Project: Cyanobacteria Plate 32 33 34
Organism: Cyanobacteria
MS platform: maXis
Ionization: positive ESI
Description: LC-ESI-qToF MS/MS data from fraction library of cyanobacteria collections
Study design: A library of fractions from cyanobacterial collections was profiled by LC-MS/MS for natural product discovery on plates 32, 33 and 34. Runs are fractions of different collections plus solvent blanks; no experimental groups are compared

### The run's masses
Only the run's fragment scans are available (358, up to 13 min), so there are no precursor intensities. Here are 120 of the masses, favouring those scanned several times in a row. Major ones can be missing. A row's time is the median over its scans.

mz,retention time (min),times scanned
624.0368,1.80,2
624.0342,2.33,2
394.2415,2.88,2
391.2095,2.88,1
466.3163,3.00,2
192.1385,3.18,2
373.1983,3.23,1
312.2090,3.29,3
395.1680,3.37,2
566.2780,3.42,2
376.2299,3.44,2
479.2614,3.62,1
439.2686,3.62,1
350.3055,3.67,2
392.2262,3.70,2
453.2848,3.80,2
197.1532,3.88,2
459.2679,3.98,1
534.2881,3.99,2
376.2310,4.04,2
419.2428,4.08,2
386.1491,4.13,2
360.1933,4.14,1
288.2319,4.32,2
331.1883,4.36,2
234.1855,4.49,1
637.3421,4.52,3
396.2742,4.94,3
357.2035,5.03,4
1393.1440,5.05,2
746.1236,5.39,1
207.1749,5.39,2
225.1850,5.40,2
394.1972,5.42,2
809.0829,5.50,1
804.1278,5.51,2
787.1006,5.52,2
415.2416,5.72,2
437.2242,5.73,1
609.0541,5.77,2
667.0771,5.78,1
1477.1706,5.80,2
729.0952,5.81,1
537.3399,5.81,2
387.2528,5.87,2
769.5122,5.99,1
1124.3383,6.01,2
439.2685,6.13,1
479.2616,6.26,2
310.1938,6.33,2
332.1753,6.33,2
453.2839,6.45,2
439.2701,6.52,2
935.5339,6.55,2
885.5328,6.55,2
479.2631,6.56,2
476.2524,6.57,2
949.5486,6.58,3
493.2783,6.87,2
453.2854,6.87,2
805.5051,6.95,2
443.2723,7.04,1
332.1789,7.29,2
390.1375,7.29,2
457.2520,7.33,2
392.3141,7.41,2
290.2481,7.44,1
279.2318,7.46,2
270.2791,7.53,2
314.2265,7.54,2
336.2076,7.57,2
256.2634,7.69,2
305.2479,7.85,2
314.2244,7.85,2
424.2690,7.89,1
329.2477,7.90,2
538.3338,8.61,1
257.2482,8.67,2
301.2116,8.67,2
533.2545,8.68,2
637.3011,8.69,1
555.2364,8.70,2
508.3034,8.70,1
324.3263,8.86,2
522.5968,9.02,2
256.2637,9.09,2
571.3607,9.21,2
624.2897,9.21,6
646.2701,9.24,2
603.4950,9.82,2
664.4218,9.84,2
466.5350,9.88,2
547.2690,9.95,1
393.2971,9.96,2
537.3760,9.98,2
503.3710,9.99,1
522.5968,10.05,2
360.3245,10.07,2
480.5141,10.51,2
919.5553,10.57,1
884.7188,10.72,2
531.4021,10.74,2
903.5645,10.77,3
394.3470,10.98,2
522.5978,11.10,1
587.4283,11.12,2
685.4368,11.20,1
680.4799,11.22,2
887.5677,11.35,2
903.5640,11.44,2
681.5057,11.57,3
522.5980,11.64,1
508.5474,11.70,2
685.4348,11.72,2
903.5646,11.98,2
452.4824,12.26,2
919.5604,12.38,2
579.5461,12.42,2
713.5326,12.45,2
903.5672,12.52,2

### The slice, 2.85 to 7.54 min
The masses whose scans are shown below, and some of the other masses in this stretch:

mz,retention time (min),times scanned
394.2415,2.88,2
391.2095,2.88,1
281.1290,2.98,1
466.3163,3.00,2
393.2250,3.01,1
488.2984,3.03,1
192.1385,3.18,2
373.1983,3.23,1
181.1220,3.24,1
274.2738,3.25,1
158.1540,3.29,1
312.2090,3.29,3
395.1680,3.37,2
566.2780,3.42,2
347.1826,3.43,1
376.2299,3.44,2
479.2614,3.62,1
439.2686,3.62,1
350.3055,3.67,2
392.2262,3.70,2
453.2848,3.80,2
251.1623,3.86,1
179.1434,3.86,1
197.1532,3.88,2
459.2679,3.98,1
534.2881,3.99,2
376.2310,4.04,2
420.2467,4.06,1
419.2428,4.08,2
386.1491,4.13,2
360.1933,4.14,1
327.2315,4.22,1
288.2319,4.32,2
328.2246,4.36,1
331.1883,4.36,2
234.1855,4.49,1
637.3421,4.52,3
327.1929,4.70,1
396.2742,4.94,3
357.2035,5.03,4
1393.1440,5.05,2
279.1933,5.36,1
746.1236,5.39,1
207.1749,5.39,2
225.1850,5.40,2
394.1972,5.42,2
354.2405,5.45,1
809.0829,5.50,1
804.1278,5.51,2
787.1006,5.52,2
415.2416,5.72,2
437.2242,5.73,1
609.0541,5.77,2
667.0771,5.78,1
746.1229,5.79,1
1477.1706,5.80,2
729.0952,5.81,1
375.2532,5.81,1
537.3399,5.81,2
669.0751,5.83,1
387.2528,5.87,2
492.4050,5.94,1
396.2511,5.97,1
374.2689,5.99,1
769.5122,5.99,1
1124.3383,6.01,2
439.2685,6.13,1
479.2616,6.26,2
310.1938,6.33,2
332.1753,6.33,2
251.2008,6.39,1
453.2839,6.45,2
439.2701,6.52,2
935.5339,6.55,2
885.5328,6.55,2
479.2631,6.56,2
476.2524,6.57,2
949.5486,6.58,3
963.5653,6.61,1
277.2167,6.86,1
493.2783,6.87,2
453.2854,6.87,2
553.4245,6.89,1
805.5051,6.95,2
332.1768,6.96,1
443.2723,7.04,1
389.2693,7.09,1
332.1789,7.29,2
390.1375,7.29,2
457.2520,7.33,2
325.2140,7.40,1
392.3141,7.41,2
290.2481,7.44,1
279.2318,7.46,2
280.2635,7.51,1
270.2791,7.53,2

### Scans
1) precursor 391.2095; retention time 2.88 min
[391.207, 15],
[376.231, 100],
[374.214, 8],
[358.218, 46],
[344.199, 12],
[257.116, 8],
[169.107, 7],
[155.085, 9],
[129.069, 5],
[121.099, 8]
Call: Fragments with one fitting formula: 155.085 C12H11+.

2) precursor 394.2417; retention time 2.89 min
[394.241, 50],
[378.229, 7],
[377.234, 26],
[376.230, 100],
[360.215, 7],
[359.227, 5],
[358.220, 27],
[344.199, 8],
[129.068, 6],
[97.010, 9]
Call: Best ion formula, uncertain: C22H36NO3S+. This scan alone may not settle the call.
Fragment ions: 394.241 C22H36NO3S+ precursor; 376.230 C22H34NO2S+ loss of H2O; 358.220 C22H32NOS+ loss of 2 H2O; 97.010 C5H5S+

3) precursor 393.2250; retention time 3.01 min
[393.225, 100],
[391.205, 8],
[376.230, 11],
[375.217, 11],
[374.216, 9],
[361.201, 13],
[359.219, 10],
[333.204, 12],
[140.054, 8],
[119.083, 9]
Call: Best ion formula, uncertain: C20H34NaO6+.

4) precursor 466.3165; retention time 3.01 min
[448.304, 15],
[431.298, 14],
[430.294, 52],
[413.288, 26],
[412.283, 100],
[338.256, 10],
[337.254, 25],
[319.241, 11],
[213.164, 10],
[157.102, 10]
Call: [M+H]+ of glycocholic acid (C26H43NO6); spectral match. CC(CCC(=O)NCC(=O)O)C1CCC2C3C(O)CC4CC(O)CCC4(C)C3CC(O)C12C. Belongs to Lipids and lipid-like molecules > Steroids and steroid derivatives.
Fragment ions: 448.304 C26H42NO5+ loss of H2O; 430.294 C26H40NO4+ loss of 2 H2O; 412.283 C26H38NO3+ loss of 3 H2O; 337.254 C24H33O+; 319.241 C24H31+; 213.164 C16H21+; 157.102 C12H13+

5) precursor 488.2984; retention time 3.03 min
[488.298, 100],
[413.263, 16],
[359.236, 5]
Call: Appears at about the same time as scan 4, and together they fit one molecule, C26H43NO6, as [M+H]+ there and [M+Na]+ here. [M+Na]+ of C26H43NO6; best candidate, uncertain: glycocholic acid, CC(CCC(=O)NCC(=O)O)C1CCC2C3C(O)CC4CC(O)CCC4(C)C3CC(O)C12C. Likely class: Steroids and steroid derivatives. This scan alone may not settle the call.
Fragment ions: 488.298 C26H43NNaO6+ precursor; 413.263 C24H38NaO4+ loss of C2H5NO2
Structure candidates for C26H43NO6 [M+Na]+, most likely first: glycocholic acid, CC(CCC(=O)NCC(=O)O)C1CCC2C3C(O)CC4CC(O)CCC4(C)C3CC(O)C12C, p=0.55; CC(CCC(=O)NCC(=O)O)C1CCC2C3CC(O)C4CC(O)CCC4(C)C3CC(O)C12C, p=0.03; not listed, p=0.42

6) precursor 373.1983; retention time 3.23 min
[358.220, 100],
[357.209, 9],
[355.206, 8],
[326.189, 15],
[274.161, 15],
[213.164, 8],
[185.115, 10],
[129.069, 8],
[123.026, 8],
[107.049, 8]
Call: Best ion formula, uncertain: C20H30NaO5+. This scan alone may not settle the call. Some main peaks are unassigned, so the spectrum may be mixed.

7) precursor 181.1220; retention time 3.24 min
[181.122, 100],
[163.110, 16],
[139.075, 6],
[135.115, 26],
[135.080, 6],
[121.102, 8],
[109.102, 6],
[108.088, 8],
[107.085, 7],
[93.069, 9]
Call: C11H17O2+; most likely C11H16O2 as [M+H]+. No structure assigned.

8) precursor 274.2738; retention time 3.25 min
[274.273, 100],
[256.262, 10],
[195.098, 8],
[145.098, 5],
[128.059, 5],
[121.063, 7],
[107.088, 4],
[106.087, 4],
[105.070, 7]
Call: Composition C16H36NO2+; not identified further.

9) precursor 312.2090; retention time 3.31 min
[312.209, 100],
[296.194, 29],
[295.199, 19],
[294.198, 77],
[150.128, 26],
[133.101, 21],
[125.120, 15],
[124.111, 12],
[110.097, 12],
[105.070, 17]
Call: Best ion formula, uncertain: C18H31ClNO+.
Fragment ions: 312.209 C18H31ClNO+ precursor; 294.198 C18H29ClN+ loss of H2O; 150.128 C10H16N+ loss of C8H15ClO; 133.101 C10H13+ loss of C8H18ClNO; 124.111 C8H14N+ loss of C10H17ClO; 110.097 C7H12N+; 105.070 C8H9+

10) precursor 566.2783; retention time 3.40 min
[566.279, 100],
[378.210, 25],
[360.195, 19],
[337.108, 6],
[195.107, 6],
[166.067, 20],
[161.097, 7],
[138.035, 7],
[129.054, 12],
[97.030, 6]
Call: No annotation.

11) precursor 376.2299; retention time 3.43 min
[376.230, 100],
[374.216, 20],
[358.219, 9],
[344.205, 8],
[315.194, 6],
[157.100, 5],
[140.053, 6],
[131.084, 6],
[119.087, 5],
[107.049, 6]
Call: Best ion formula, uncertain: C22H34NO2S+. This scan alone may not settle the call.
Fragment ions: 376.230 C22H34NO2S+ precursor; 358.219 C22H32NOS+ loss of H2O; 344.205 C21H30NOS+ loss of CH4O; 140.053 C7H10NS+; 107.049 C7H7O+

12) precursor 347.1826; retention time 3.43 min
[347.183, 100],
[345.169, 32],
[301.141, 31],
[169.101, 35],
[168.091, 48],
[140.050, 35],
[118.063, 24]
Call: Best ion formula, uncertain: C18H28NaO5+. Another ion of the same compound would help confirm this.
Fragment ions: 347.183 C18H28NaO5+ precursor; 301.141 C16H22NaO4+ loss of C2H6O; 169.101 C13H13+

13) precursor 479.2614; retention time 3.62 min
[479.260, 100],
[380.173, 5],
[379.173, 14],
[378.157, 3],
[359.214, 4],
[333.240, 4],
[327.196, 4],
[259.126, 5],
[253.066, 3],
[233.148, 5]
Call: Best ion formula, uncertain: C24H40NaO8+.

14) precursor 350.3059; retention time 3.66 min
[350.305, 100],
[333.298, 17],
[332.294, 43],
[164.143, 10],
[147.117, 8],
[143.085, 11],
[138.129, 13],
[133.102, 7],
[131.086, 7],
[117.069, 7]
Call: C22H40NO2+; most likely C22H39NO2 as [M+H]+. No structure assigned.
Fragment ions: 350.305 C22H40NO2+ precursor; 332.294 C22H38NO+ loss of H2O; 164.143 C11H18N+ loss of C11H22O2; 147.117 C11H15+; 143.085 C11H11+; 133.102 C10H13+; 131.086 C10H11+; 117.069 C9H9+

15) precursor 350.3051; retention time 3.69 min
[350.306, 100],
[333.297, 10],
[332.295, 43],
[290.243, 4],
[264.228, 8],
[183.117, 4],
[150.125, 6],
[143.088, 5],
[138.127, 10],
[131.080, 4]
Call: Composition C22H40NO2+; not identified further. This scan alone may not settle the call.
Fragment ions: 350.306 C22H40NO2+ precursor; 332.295 C22H38NO+ loss of H2O; 183.117 C14H15+; 138.127 C9H16N+

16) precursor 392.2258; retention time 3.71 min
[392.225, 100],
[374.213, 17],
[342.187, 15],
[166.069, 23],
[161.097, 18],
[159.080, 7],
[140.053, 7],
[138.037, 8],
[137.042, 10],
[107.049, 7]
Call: Best ion formula, uncertain: C22H34NO3S+.
Fragment ions: 392.225 C22H34NO3S+ precursor; 374.213 C22H32NO2S+ loss of H2O; 342.187 C21H28NOS+; 166.069 C9H12NS+; 161.097 C11H13O+; 159.080 C11H11O+; 140.053 C7H10NS+; 138.037 C7H8NS+; 137.042 C8H9S+; 107.049 C7H7O+

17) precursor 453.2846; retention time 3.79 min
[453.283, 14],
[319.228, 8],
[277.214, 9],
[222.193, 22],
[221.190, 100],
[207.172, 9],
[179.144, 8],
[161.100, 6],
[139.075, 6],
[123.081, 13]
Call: Best ion formula, uncertain: C25H41O7+.
Fragment ions: 453.283 C25H41O7+ precursor; 319.228 C20H31O3+ loss of C5H10O4; 277.214 C18H29O2+ loss of C7H12O5; 221.190 C15H25O+; 139.075 C8H11O2+; 123.081 C8H11O+

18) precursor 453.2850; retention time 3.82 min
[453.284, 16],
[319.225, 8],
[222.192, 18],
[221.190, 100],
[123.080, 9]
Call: Best ion formula, uncertain: C25H41O7+.
Fragment ions: 453.284 C25H41O7+ precursor; 319.225 C20H31O3+ loss of C5H10O4; 221.190 C15H25O+; 123.080 C8H11O+

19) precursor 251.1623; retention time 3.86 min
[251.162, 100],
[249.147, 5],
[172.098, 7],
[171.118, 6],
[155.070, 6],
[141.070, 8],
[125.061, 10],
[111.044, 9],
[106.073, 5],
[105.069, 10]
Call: Unknown.

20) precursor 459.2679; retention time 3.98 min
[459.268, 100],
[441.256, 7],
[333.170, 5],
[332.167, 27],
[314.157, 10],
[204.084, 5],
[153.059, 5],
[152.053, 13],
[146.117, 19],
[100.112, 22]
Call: Best ion formula, uncertain: C26H39N2O3S+.
Fragment ions: 459.268 C26H39N2O3S+ precursor; 441.256 C26H37N2O2S+ loss of H2O; 332.167 C19H26NO2S+ loss of C7H13NO; 314.157 C19H24NOS+ loss of C7H15NO2; 204.084 C12H14NS+; 152.053 C8H10NS+; 146.117 C7H16NO2+; 100.112 C6H14N+

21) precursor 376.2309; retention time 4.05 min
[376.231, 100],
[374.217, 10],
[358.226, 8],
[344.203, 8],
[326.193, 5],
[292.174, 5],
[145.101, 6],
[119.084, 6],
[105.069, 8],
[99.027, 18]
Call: C22H34NO2S+; most likely C22H33NO2S as [M+H]+. No structure assigned. This scan alone may not settle the call.
Fragment ions: 376.231 C22H34NO2S+ precursor; 344.203 C21H30NOS+ loss of CH4O; 326.193 C21H28NS+; 292.174 C17H26NOS+ loss of C5H8O; 145.101 C11H13+; 105.069 C8H9+; 99.027 C5H7S+

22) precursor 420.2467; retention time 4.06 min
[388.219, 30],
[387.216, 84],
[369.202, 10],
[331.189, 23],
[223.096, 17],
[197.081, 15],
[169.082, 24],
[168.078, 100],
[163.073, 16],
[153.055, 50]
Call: Fragments with one fitting formula: 153.055 C8H9O3+. Ranked ion formulas (unconfirmed): C18H40NNaO6P+ 0.22.

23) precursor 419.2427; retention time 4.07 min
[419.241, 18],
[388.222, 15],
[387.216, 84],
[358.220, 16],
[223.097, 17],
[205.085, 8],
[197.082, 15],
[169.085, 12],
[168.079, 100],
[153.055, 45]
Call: Best ion formula, uncertain: C24H35O6+.
Fragment ions: 419.241 C24H35O6+ precursor; 387.216 C23H31O5+ loss of CH4O; 223.097 C12H15O4+ loss of C12H20O2; 205.085 C12H13O3+; 197.082 C10H13O4+; 168.079 C9H12O3+•; 153.055 C8H9O3+

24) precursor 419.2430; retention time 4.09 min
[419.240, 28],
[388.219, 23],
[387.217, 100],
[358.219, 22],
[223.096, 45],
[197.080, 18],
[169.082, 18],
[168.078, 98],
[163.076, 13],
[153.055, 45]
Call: Best ion formula, uncertain: C24H35O6+.
Fragment ions: 419.240 C24H35O6+ precursor; 387.217 C23H31O5+ loss of CH4O; 223.096 C12H15O4+ loss of C12H20O2; 197.080 C10H13O4+; 168.078 C9H12O3+•; 163.076 C10H11O2+; 153.055 C8H9O3+

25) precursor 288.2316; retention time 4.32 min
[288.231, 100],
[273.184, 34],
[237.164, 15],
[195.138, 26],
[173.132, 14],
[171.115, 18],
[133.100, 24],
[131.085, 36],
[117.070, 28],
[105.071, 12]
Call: Composition C19H30NO+; not identified further.

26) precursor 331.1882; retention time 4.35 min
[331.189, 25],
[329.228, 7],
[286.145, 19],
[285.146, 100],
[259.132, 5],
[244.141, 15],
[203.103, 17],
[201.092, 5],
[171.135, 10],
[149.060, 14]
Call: Best ion formula, uncertain: C18H28NaO4+. This scan alone may not settle the call.
Fragment ions: 331.189 C18H28NaO4+ precursor; 285.146 C16H22NaO3+ loss of C2H6O; 203.103 C11H16NaO2+ loss of C7H12O2; 149.060 C9H9O2+ loss of C9H19NaO2

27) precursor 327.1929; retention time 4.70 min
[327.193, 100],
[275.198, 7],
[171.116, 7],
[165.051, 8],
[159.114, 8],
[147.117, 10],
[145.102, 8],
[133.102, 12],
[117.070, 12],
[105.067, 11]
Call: C19H28NaO3+; most likely C19H28O3 as [M+Na]+. No structure assigned. Likely class: Steroids and steroid derivatives.
Fragment ions: 327.193 C19H28NaO3+ precursor; 171.116 C13H15+ loss of C6H13NaO3; 165.051 C7H10NaO3+ loss of C12H18; 147.117 C11H15+ loss of C8H13NaO3; 145.102 C11H13+ loss of C8H15NaO3; 133.102 C10H13+ loss of C9H15NaO3; 117.070 C9H9+
Structure candidates for C19H28O3 [M+Na]+, most likely first: 19-Hydroxytestosterone, CC12CCC3C(CCC4=CC(=O)CCC43CO)C1CCC2O, p=0.39; 15-Hydroxytestosterone, CC12CCC(=O)C=C1CCC1C2CCC2(C)C(O)CC(O)C12, p=0.10; 7a hydroxy dhea, CC12CCC3C(C(O)C=C4CC(O)CCC43C)C1CCC2=O, p=0.09; not listed, p=0.42

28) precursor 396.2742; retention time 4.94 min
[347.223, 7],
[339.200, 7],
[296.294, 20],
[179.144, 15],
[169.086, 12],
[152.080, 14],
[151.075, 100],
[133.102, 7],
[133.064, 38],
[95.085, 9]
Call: C22H38NO5+; most likely C22H34O5 as [M+NH4]+. No structure assigned.
Fragment ions: 347.223 C21H31O4+; 296.294 C19H38NO+ loss of C3O4; 179.144 C12H19O+; 169.086 C9H13O3+; 151.075 C9H11O2+; 133.064 C9H9O+; 95.085 C7H11+

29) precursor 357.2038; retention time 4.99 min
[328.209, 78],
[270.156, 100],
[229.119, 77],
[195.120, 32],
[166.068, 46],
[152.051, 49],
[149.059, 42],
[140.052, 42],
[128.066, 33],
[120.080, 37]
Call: Fragments with one fitting formula: 120.080 C8H10N+. Often a marker: 120.080 (phenylalanine immonium); isomers are possible.

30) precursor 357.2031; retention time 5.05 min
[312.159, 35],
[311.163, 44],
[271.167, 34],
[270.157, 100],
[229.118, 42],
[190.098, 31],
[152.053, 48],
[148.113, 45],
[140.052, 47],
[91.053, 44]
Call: Fragments with one fitting formula: 148.113 C10H14N+.

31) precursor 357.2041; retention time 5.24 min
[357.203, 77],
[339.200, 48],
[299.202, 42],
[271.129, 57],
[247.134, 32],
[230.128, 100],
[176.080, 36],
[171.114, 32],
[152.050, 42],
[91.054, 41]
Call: Best ion formula, uncertain: C20H30NaO4+.
Fragment ions: 357.203 C20H30NaO4+ precursor; 299.202 C20H27O2+; 271.129 C15H20NaO3+ loss of C5H10O; 247.134 C15H19O3+ loss of C5H11NaO; 91.054 C7H7+

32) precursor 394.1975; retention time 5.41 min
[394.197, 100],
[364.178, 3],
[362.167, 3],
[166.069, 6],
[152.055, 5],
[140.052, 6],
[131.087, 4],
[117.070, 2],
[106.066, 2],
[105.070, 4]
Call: Fragments with one fitting formula: 117.070 C9H9+, 106.066 C7H8N+, 105.070 C8H9+.

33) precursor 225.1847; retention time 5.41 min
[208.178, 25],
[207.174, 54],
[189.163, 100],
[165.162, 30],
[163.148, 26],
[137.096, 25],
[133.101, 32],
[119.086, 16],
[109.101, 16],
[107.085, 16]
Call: C14H25O2+; most likely C14H24O2 as [M+H]+. No structure assigned.
Fragment ions: 207.174 C14H23O+ loss of H2O; 189.163 C14H21+ loss of 2 H2O; 163.148 C12H19+ loss of C2H6O2; 137.096 C9H13O+ loss of C5H12O; 119.086 C9H11+; 109.101 C8H13+ loss of C6H12O2; 107.085 C8H11+ loss of C6H14O2

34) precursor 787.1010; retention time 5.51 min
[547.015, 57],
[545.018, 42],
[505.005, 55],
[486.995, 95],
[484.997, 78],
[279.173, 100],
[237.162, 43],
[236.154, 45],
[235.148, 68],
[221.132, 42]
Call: No confident match or formula.

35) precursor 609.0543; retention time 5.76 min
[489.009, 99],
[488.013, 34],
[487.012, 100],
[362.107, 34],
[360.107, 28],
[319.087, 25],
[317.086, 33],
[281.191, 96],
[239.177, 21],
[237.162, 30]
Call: No annotation.

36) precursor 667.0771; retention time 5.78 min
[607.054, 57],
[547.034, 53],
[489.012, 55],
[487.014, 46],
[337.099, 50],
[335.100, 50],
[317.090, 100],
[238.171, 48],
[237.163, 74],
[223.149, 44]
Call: Neutral losses: C2H4O2 to 607.054, C6H12O6 to 487.014.

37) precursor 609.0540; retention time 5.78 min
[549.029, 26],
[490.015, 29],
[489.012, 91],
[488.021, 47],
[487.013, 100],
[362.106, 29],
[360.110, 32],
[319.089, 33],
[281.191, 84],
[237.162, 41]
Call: Neutral losses: C2H4O2 to 549.029.

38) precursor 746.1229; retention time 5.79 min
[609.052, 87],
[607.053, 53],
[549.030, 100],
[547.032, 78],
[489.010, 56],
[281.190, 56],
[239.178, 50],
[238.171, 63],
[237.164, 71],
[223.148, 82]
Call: Unknown.

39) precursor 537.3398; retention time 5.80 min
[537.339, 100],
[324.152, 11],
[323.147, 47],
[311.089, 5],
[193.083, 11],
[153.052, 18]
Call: C28H50NaO8+; most likely C28H50O8 as [M+Na]+. No structure assigned.
Fragment ions: 537.339 C28H50NaO8+ precursor; 323.147 C15H24NaO6+; 193.083 C9H14NaO3+; 153.052 C6H10NaO3+

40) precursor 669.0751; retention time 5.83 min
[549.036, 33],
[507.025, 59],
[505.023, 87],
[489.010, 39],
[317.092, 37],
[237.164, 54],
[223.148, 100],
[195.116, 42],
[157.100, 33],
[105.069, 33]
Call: Neutral losses: C6H12O6 to 489.010. Fragments with one fitting formula: 105.069 C8H9+.

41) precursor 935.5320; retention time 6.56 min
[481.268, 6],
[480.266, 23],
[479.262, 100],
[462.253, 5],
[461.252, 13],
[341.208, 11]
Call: Best ion formula, uncertain: C48H80NaO16+.
Fragment ions: 341.208 C20H30NaO3+

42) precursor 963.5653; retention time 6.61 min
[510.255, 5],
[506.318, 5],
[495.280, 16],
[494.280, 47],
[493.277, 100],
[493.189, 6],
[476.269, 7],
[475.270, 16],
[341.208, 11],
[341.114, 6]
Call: Best ion formula, uncertain: C50H84NaO16+.
Fragment ions: 341.208 C20H30NaO3+

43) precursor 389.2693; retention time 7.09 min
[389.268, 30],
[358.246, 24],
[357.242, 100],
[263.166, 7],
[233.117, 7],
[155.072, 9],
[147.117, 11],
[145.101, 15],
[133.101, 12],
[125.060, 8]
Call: C24H37O4+; most likely C24H36O4 as [M+H]+. No structure assigned.
Fragment ions: 389.268 C24H37O4+ precursor; 357.242 C23H33O3+ loss of CH4O; 263.166 C16H23O3+ loss of C8H14O; 233.117 C14H17O3+ loss of C10H20O; 147.117 C11H15+; 145.101 C11H13+; 133.101 C10H13+; 125.060 C7H9O2+

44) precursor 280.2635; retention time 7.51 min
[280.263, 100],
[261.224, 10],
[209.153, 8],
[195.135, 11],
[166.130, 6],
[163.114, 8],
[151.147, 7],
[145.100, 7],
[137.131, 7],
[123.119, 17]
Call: Best ion formula, uncertain: C18H34NO+. This scan alone may not settle the call.

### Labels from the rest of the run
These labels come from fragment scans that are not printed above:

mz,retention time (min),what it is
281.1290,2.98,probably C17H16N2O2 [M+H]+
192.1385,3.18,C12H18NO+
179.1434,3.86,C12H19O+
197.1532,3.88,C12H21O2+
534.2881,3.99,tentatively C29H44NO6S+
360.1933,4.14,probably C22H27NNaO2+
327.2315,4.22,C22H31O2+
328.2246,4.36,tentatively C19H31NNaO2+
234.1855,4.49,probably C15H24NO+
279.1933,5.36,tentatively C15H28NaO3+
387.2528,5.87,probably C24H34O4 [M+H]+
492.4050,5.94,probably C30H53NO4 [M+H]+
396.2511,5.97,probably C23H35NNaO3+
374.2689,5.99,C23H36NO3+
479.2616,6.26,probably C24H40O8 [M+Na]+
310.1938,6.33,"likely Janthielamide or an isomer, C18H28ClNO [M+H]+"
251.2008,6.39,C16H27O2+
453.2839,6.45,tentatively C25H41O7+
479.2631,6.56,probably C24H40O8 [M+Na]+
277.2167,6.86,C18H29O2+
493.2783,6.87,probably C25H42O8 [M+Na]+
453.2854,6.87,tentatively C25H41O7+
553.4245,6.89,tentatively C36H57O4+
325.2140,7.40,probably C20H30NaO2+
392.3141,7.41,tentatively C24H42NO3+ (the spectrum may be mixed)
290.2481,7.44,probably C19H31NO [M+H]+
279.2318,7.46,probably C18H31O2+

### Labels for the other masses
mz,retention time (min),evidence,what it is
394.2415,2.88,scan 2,tentatively C22H36NO3S+
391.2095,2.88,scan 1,no label
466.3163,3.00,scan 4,"putatively glycocholic acid, C26H43NO6 [M+H]+"
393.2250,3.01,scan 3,tentatively C20H34NaO6+
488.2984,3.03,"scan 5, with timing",probably [M+Na]+ of the molecule that gives 466.3163 (putatively glycocholic acid)
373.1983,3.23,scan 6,tentatively C20H30NaO5+ (the spectrum may be mixed)
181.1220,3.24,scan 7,probably C11H16O2 [M+H]+
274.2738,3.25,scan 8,probably C16H36NO2+
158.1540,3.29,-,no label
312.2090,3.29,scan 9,tentatively C18H31ClNO+
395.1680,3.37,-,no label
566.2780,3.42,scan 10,no label
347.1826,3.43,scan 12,tentatively C18H28NaO5+
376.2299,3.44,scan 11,tentatively C22H34NO2S+
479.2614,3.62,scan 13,tentatively C24H40NaO8+
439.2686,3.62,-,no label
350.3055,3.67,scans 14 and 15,probably C22H39NO2 [M+H]+
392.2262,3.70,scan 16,tentatively C22H34NO3S+
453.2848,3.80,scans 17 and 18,tentatively C25H41O7+
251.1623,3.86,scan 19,no label
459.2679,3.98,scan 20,tentatively C26H39N2O3S+
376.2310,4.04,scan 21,probably C22H33NO2S [M+H]+
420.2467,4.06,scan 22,no label
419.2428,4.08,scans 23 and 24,tentatively C24H35O6+
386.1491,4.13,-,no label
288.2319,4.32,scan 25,probably C19H30NO+
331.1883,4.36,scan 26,tentatively C18H28NaO4+
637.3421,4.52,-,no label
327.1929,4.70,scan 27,probably C19H28O3 [M+Na]+
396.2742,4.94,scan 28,probably C22H34O5 [M+NH4]+
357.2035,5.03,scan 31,tentatively C20H30NaO4+
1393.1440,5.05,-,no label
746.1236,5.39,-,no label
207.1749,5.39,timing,probably [M+H-H2O]+ of the molecule that gives 225.1850 (C14H24O2)
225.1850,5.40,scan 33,probably C14H24O2 [M+H]+
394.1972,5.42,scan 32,no label
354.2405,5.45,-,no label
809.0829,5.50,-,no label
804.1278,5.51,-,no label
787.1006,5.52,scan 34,no label
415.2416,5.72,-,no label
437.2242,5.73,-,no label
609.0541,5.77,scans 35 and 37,no label
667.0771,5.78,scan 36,no label
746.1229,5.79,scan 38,no label
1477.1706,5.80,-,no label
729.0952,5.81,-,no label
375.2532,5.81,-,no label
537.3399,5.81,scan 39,probably C28H50O8 [M+Na]+
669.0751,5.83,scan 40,no label
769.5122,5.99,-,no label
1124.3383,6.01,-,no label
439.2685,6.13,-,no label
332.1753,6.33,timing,probably [M+Na]+ of the molecule that gives 310.1938 (likely Janthielamide or an isomer)
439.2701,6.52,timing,probably [M+H-H2O]+ of the molecule that gives 479.2631 (C24H40O8)
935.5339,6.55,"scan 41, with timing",probably [2M+Na]+ of the molecule that gives 479.2631 (C24H40O8)
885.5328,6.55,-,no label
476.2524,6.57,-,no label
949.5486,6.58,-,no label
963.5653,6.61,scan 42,tentatively C50H84NaO16+
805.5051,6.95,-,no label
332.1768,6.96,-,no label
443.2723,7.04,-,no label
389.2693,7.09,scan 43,probably C24H36O4 [M+H]+
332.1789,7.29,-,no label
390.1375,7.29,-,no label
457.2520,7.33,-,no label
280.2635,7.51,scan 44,tentatively C18H34NO+
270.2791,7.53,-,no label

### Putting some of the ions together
- At 3.00 min, 2 masses probably come from one molecule, putatively glycocholic acid (C26H43NO6): 466.3163 [M+H]+ and 488.2984 [M+Na]+.
- At 5.40 min, 2 masses probably come from one molecule, C14H24O2: 225.1850 [M+H]+ and 207.1749 [M+H-H2O]+.
- At 6.33 min, 2 masses probably come from one molecule, likely Janthielamide or an isomer (C18H28ClNO): 310.1938 [M+H]+ and 332.1753 [M+Na]+.
- At 6.56 min, 3 masses probably come from one molecule, C24H40O8: 479.2631 [M+Na]+, 439.2701 [M+H-H2O]+ and 935.5339 [2M+Na]+.